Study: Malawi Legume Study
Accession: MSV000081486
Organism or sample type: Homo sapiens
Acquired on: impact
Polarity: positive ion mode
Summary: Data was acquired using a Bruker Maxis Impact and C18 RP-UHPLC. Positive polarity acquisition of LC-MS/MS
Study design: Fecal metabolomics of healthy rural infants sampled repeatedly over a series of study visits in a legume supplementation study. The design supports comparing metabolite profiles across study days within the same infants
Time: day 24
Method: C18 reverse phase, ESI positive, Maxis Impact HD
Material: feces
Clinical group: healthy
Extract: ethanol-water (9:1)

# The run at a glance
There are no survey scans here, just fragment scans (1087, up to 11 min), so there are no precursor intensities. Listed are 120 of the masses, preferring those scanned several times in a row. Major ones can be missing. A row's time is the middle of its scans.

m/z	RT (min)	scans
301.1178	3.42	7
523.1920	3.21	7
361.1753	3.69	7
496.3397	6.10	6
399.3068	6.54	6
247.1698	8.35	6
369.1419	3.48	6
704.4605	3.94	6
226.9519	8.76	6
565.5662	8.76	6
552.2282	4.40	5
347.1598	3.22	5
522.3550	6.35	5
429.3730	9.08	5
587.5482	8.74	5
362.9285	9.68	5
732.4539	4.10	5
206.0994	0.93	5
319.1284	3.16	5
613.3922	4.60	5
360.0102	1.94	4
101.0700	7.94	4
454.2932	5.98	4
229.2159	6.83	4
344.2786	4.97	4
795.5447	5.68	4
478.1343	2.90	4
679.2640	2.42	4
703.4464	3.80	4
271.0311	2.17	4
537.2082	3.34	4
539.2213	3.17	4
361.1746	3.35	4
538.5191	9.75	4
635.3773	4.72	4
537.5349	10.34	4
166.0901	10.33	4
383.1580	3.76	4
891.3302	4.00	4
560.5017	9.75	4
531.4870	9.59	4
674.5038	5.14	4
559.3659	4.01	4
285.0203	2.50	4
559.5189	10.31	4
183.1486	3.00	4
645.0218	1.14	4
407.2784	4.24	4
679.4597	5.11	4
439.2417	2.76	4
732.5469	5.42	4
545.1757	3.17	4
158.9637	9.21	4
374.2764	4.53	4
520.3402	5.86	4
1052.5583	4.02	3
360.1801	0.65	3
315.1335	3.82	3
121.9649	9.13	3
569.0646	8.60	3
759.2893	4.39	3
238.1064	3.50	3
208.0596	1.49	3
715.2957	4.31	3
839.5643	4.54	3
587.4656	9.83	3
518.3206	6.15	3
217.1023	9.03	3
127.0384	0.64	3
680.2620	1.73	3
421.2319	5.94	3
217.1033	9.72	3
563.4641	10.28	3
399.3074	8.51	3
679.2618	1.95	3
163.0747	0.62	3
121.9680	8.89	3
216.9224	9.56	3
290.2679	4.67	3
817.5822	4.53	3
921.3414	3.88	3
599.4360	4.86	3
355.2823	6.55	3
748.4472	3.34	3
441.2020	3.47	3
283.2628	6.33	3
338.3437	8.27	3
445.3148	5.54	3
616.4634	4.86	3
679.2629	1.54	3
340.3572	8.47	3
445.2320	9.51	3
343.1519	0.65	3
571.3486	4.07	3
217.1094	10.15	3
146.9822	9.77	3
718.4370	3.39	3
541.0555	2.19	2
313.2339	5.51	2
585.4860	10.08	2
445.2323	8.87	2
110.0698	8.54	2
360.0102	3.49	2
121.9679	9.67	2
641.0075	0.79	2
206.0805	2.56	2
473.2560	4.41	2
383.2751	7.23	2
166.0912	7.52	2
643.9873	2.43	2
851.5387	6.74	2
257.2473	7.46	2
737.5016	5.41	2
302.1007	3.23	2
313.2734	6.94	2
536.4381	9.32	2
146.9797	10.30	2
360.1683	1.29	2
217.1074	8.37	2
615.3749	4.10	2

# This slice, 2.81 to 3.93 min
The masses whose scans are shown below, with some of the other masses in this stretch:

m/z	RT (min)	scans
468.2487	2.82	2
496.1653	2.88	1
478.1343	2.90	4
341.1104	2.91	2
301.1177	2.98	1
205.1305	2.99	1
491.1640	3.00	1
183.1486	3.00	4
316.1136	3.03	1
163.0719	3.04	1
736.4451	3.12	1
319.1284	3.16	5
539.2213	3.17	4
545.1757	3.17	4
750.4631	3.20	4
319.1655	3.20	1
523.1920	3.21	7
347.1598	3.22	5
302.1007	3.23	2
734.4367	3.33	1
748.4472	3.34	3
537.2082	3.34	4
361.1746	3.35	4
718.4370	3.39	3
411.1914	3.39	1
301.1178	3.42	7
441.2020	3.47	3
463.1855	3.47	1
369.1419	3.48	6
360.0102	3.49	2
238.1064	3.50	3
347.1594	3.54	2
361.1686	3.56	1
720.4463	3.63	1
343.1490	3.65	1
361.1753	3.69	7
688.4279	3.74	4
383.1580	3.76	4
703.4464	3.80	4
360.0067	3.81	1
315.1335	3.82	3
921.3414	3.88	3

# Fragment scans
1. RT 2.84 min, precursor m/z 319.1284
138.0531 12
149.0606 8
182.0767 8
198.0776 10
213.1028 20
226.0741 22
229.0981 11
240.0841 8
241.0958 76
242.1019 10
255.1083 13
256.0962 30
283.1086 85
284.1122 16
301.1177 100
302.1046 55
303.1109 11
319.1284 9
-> Ion formula C16H19N2O5+; adduct and structure open.
Peak formulas, by exact mass:
  319.1284: precursor
  302.1046: C16H16NO5+ loss of NH3
  301.1177: C16H17N2O4+ loss of H2O
  283.1086: C16H15N2O3+ loss of 2 H2O
  256.0962: C15H14NO3+ loss of CH5NO2
  241.0958: C14H13N2O2+ loss of C2H6O3
  229.0981: C13H13N2O2+ loss of C3H6O3
  213.1028: C13H13N2O+ loss of C3H6O4
  198.0776: C9H12NO4+ loss of C7H7NO
  149.0606: C9H9O2+ loss of C7H10N2O3

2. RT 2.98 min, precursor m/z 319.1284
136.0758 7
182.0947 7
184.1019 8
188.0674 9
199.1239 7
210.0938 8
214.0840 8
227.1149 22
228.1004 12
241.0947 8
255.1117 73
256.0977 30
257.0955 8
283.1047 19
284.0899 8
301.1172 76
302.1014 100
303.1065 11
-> Ion formula C16H19N2O5+; adduct and structure open.
Peak formulas, by exact mass:
  302.1014: C16H16NO5+ loss of NH3
  301.1172: C16H17N2O4+ loss of H2O
  284.0899: C16H14NO4+ loss of H2O + NH3
  256.0977: C15H14NO3+ loss of CH5NO2
  255.1117: C15H15N2O2+ loss of CH2O2 + H2O
  228.1004: C14H14NO2+ loss of C2H5NO3
  199.1239: C13H15N2+ loss of C3H4O5
  136.0758: C8H10NO+ loss of C8H9NO4
Structure candidates for C16H18N2O5 [M+H]+, most likely first:
  0.18 C=CC1=C(C)C(=O)NC1(O)C=C1NC(=O)C(CCC(=O)O)=C1C
  0.07 C=CC1=C(C)C(O)(C=C2NC(=O)C(CCC(=O)O)=C2C)NC1=O
  0.06 C=CC1=C(C)C(=O)NC1=CC1(O)NC(=O)C(CCC(=O)O)=C1C
  0.04 C=CC1=C(C)C(=CC2(O)NC(=O)C(CCC(=O)O)=C2C)NC1=O
  0.65 other

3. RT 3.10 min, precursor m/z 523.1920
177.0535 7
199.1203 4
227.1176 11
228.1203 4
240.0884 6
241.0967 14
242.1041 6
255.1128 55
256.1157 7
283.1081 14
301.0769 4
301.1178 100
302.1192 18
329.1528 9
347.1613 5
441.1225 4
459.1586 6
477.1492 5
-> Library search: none. Ranked ion formulas (unconfirmed): C24H31N2O11+, score 0.11.

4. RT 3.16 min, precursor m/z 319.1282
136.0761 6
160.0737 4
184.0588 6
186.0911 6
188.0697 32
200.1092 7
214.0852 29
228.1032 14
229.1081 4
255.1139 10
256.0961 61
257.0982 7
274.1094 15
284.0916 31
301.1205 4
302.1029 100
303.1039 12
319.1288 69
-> Ion formula C16H19N2O5+; adduct and structure open.
Peak formulas, by exact mass:
  319.1288: precursor
  302.1029: C16H16NO5+ loss of NH3
  301.1205: C16H17N2O4+ loss of H2O
  284.0916: C16H14NO4+ loss of H2O + NH3
  274.1094: C15H16NO4+ loss of CH3NO
  256.0961: C15H14NO3+ loss of CH5NO2
  255.1139: C15H15N2O2+ loss of CH2O2 + H2O
  228.1032: C14H14NO2+ loss of C2H5NO3
  214.0852: C13H12NO2+ loss of C3H7NO3
  188.0697: C11H10NO2+ loss of C5H9NO3
  186.0911: C12H12NO+ loss of C4H7NO4
  136.0761: C8H10NO+ loss of C8H9NO4

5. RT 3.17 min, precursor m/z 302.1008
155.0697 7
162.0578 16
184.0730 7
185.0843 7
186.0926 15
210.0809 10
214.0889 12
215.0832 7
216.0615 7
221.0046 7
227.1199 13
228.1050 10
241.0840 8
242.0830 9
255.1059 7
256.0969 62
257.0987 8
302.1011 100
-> Best ion formula, uncertain: C16H16NO5+. A better scan would help confirm this.
Peak formulas, by exact mass:
  302.1011: precursor
  256.0969: C15H14NO3+ loss of CH2O2
  242.0830: C14H12NO3+ loss of C2H4O2
  186.0926: C12H12NO+ loss of C4H4O4
  155.0697: C8H11O3+ loss of C8H5NO2

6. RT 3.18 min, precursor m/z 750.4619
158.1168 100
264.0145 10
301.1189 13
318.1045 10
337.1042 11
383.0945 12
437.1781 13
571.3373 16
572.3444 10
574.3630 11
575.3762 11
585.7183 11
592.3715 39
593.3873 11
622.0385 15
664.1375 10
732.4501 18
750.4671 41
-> Best ion formula, uncertain: C37H68NO14+. Likely class: Organooxygen compounds.
Peak formulas, by exact mass:
  750.4671: precursor
  732.4501: C37H66NO13+ loss of H2O
  593.3873: C30H57O11+ loss of C7H11NO3
  592.3715: C29H54NO11+ loss of C8H14O3
  575.3762: C30H55O10+ loss of C7H13NO4
  574.3630: C29H52NO10+ loss of C8H16O4
  572.3444: C29H50NO10+ loss of C8H18O4
  318.1045: C9H20NO11+
  264.0145: C11H6NO7+
  158.1168: C8H16NO2+

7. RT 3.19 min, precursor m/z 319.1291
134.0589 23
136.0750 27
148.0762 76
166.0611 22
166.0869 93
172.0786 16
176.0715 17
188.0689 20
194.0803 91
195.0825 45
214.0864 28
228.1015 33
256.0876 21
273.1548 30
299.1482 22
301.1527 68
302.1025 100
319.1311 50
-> Best ion formula, uncertain: C16H19N2O5+.
Peak formulas, by exact mass:
  319.1311: precursor
  302.1025: C16H16NO5+ loss of NH3
  228.1015: C14H14NO2+ loss of C2H5NO3
  214.0864: C13H12NO2+ loss of C3H7NO3
  194.0803: C10H12NO3+ loss of C6H7NO2
  176.0715: C10H10NO2+ loss of C6H9NO3
  166.0869: C9H12NO2+ loss of C7H7NO3
  148.0762: C9H10NO+ loss of C7H9NO4
  136.0750: C8H10NO+ loss of C8H9NO4
  134.0589: C8H8NO+ loss of C8H11NO4

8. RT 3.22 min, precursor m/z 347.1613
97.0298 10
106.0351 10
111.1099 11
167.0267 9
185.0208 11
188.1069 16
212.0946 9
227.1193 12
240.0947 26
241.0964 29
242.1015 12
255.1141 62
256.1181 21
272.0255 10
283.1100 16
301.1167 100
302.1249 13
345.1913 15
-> Best ion formula, uncertain: C18H23N2O5+.
Peak formulas, by exact mass:
  301.1167: C16H17N2O4+ loss of C2H6O
  283.1100: C16H15N2O3+
  255.1141: C15H15N2O2+ loss of C3H8O3
  241.0964: C14H13N2O2+ loss of C4H10O3
  227.1193: C14H15N2O+ loss of C4H8O4
  188.1069: C12H14NO+ loss of C6H9NO4
  185.0208: C6H5N2O5+ loss of C12H18

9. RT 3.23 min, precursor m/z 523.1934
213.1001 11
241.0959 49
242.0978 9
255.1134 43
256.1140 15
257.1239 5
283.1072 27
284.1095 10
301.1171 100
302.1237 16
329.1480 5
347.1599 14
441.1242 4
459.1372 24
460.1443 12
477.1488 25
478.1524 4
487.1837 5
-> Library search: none. Ranked ion formulas (unconfirmed): C24H31N2O11+, score 0.10. Neutral losses: C2H6O to 477.1488, C6H8O6 to 347.1599.

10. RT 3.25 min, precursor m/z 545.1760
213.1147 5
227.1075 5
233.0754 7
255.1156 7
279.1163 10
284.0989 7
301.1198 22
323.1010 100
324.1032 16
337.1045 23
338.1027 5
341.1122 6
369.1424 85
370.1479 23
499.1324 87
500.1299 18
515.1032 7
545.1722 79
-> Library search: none. Formula: undetermined. Neutral losses: C2H6O to 499.1324, C6H8O6 to 369.1424.

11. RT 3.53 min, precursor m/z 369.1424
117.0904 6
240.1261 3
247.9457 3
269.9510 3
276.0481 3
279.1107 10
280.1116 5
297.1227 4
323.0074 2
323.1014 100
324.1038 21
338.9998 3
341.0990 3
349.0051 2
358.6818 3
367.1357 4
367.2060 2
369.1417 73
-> Best ion formula, uncertain: C18H22N2NaO5+. Another ion of the same compound would help confirm this.
Peak formulas, by exact mass:
  323.1014: C16H16N2NaO4+ loss of C2H6O
  117.0904: C6H13O2+

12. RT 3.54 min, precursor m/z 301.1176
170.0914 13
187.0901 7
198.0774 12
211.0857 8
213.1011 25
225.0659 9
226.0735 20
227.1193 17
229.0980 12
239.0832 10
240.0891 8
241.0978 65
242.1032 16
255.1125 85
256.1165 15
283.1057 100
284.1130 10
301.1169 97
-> Likely formula C16H16N2O4 ([M+H]+, ion C16H17N2O4+).
Peak formulas, by exact mass:
  301.1169: precursor
  283.1057: C16H15N2O3+ loss of H2O
  255.1125: C15H15N2O2+ loss of CH2O2
  241.0978: C14H13N2O2+ loss of C2H4O2
  239.0832: C14H11N2O2+ loss of C2H6O2
  229.0980: C13H13N2O2+ loss of C3H4O2
  227.1193: C14H15N2O+ loss of C2H2O3
  225.0659: C13H9N2O2+ loss of C3H8O2
  213.1011: C13H13N2O+ loss of C3H4O3
  211.0857: C13H11N2O+ loss of C3H6O3
  198.0774: C9H12NO4+ loss of C7H5N
Structure candidates for C16H16N2O4 [M+H]+, most likely first:
  0.15 C=CC1=C(C)C(=CC2=NC(=O)C(CCC(=O)O)=C2C)NC1=O
  0.85 other

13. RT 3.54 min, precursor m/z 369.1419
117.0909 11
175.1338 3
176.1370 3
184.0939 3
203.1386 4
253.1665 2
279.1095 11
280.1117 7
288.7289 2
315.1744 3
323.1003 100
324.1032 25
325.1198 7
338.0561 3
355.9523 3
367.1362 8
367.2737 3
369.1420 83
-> Best ion formula, uncertain: C18H22N2NaO5+. Another ion of the same compound would help confirm this.
Peak formulas, by exact mass:
  323.1003: C16H16N2NaO4+ loss of C2H6O
  279.1095: C15H16N2NaO2+ loss of C3H6O3
  117.0909: C6H13O2+

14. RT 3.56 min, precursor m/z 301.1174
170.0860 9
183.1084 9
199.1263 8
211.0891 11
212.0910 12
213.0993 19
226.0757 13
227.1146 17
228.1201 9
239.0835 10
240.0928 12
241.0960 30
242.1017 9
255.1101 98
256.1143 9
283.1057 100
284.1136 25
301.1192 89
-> Ion formula C16H17N2O4+; adduct and structure open. A better scan would help confirm this.

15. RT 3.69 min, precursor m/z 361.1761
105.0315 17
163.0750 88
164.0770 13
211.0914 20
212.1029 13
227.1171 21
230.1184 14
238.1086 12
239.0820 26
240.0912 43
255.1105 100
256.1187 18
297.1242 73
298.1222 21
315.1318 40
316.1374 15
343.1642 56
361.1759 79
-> Best ion formula, uncertain: C19H25N2O5+.
Peak formulas, by exact mass:
  361.1759: precursor
  343.1642: C19H23N2O4+ loss of H2O
  315.1318: C17H19N2O4+ loss of C2H6O
  297.1242: C17H17N2O3+
  256.1187: C12H18NO5+ loss of C7H7N
  238.1086: C12H16NO4+ loss of C7H9NO
  230.1184: C14H16NO2+ loss of C5H9NO3
  227.1171: C14H15N2O+ loss of C5H10O4
  163.0750: C10H11O2+ loss of C9H14N2O3
Structure candidates for C19H24N2O5 [M+H]+, most likely first:
  0.38 CCOC(=O)C(=NO)C1=NC2(CCCC2)Cc2cc(OC)c(OC)cc21
  0.62 other

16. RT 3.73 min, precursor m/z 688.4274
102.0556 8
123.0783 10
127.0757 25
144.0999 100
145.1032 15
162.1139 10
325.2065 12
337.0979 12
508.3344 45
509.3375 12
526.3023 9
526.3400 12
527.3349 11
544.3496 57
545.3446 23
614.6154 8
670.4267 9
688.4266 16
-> Ion formula C35H62NO12+; adduct and structure open.

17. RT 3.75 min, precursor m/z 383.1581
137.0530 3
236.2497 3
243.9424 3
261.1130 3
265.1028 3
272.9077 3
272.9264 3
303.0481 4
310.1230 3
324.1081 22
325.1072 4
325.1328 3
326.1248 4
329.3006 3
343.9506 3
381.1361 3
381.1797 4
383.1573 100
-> Best ion formula, uncertain: C19H24N2NaO5+. Another ion of the same compound would help confirm this.
Peak formulas, by exact mass:
  383.1573: precursor
  325.1072: C17H18NaO5+ loss of C2H6N2
  265.1028: C12H18NaO5+ loss of C7H6N2
  261.1130: C15H17O4+ loss of C4H7N2NaO

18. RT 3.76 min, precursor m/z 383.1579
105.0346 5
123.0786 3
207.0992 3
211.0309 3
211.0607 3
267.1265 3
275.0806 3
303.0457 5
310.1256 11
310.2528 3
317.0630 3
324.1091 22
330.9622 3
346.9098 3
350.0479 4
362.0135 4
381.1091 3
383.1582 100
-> Best ion formula, uncertain: C19H24N2NaO5+. Another ion of the same compound would help confirm this.

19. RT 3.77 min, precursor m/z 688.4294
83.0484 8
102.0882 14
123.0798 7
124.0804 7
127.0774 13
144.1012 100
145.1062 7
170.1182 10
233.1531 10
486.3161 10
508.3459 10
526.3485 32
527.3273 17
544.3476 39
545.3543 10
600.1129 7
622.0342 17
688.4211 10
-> Best ion formula, uncertain: C35H62NO12+. Likely class: Organooxygen compounds.
Peak formulas, by exact mass:
  688.4211: precursor
  545.3543: C25H53O12+ loss of C10H9N
  544.3476: C28H50NO9+ loss of C7H12O3
  233.1531: C15H21O2+
  170.1182: C9H16NO2+
  144.1012: C7H14NO2+
  123.0798: C8H11O+
  83.0484: C5H7O+

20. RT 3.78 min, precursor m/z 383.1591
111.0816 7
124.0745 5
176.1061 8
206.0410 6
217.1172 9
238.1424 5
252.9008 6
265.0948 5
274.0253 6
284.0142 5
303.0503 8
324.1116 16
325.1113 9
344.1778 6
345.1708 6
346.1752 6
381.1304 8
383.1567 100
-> Ion formula C19H24N2NaO5+; adduct and structure open. Another ion of the same compound would help confirm this.

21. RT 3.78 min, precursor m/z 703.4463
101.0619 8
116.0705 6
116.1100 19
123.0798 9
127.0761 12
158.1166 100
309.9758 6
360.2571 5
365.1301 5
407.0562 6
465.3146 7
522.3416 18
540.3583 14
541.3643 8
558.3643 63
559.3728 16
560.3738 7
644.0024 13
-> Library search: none. Formula: undetermined. Small ions: 127.0761 C7H11O2+, 116.0705 C5H10NO2+.

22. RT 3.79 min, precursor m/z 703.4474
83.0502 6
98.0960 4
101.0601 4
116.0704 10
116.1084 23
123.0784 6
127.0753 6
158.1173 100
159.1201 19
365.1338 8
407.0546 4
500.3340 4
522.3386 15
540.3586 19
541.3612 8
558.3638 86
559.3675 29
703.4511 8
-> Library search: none. Formula: undetermined. Small ions: 116.0704 C5H10NO2+, 83.0502 C5H7O+.

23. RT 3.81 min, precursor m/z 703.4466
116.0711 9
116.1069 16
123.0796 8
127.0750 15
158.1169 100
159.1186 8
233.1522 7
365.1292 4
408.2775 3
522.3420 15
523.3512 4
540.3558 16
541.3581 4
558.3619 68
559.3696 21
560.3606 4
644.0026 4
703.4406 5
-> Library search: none. Ranked ion formulas (unconfirmed): C46H59N2O4+, score 0.12. Small ions: 116.0711 C5H10NO2+.

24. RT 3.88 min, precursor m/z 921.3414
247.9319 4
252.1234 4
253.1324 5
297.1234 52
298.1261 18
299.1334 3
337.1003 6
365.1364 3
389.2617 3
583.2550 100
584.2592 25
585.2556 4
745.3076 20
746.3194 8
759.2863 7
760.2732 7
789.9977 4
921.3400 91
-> Best ion formula, uncertain: C42H58NaO21+. A better scan would help confirm this.
Peak formulas, by exact mass:
  921.3400: precursor
  297.1234: C20H18NaO+

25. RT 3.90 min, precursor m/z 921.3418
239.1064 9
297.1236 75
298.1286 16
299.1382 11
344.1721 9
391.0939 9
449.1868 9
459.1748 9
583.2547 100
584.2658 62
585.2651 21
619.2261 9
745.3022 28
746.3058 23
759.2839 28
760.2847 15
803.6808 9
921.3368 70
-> Best ion formula, uncertain: C42H58NaO21+. A better scan would help confirm this.
Peak formulas, by exact mass:
  921.3368: precursor
  759.2839: C36H48NaO16+ loss of C6H10O5
  745.3022: C36H50NaO15+ loss of C6H8O6
  297.1236: C20H18NaO+
  239.1064: C16H15O2+

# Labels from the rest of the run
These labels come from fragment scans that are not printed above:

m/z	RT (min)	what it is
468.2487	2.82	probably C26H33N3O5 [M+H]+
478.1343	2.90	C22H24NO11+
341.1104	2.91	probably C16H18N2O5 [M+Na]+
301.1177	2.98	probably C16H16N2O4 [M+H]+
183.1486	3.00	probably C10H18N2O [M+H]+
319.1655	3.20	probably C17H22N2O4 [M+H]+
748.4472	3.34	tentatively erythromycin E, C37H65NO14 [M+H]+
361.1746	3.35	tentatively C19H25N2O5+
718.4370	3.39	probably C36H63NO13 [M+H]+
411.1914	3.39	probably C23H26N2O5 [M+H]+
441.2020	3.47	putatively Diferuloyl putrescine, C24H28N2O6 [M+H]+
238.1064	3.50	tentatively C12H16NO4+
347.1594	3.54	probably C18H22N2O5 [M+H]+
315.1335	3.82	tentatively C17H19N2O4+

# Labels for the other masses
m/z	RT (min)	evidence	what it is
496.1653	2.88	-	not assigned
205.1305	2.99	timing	probably [M+Na]+ of the molecule that gives 183.1486 (C10H18N2O)
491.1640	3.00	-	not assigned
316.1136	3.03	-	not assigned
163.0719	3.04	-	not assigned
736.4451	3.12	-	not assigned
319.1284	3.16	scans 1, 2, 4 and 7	C16H19N2O5+
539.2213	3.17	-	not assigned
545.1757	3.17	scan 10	not assigned
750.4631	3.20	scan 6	tentatively C37H68NO14+
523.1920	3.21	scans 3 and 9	not assigned
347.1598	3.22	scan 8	tentatively C18H23N2O5+
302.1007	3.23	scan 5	tentatively C16H16NO5+
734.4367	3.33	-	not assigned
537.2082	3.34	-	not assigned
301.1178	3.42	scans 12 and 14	probably C16H16N2O4 [M+H]+
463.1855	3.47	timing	probably [M+Na]+ of the molecule that gives 441.2020 (putatively Diferuloyl putrescine)
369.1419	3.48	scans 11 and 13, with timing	probably [M+Na]+ of the molecule that gives 347.1594 (C18H22N2O5)
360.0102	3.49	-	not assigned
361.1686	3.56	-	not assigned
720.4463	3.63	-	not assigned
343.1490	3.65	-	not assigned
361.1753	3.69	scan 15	tentatively C19H25N2O5+
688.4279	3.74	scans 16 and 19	probably C35H62NO12+
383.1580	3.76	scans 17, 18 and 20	tentatively C19H24N2NaO5+
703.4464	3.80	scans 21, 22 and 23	not assigned
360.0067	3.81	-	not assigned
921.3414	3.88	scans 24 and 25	tentatively C42H58NaO21+

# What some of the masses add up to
- At 3.00 min, 2 masses probably come from one molecule, C10H18N2O: 183.1486 [M+H]+ and 205.1305 [M+Na]+.
- At 3.47 min, 2 masses probably come from one molecule, putatively Diferuloyl putrescine (C24H28N2O6): 441.2020 [M+H]+ and 463.1855 [M+Na]+.
- At 3.54 min, 2 masses probably come from one molecule, C18H22N2O5: 347.1594 [M+H]+ and 369.1419 [M+Na]+.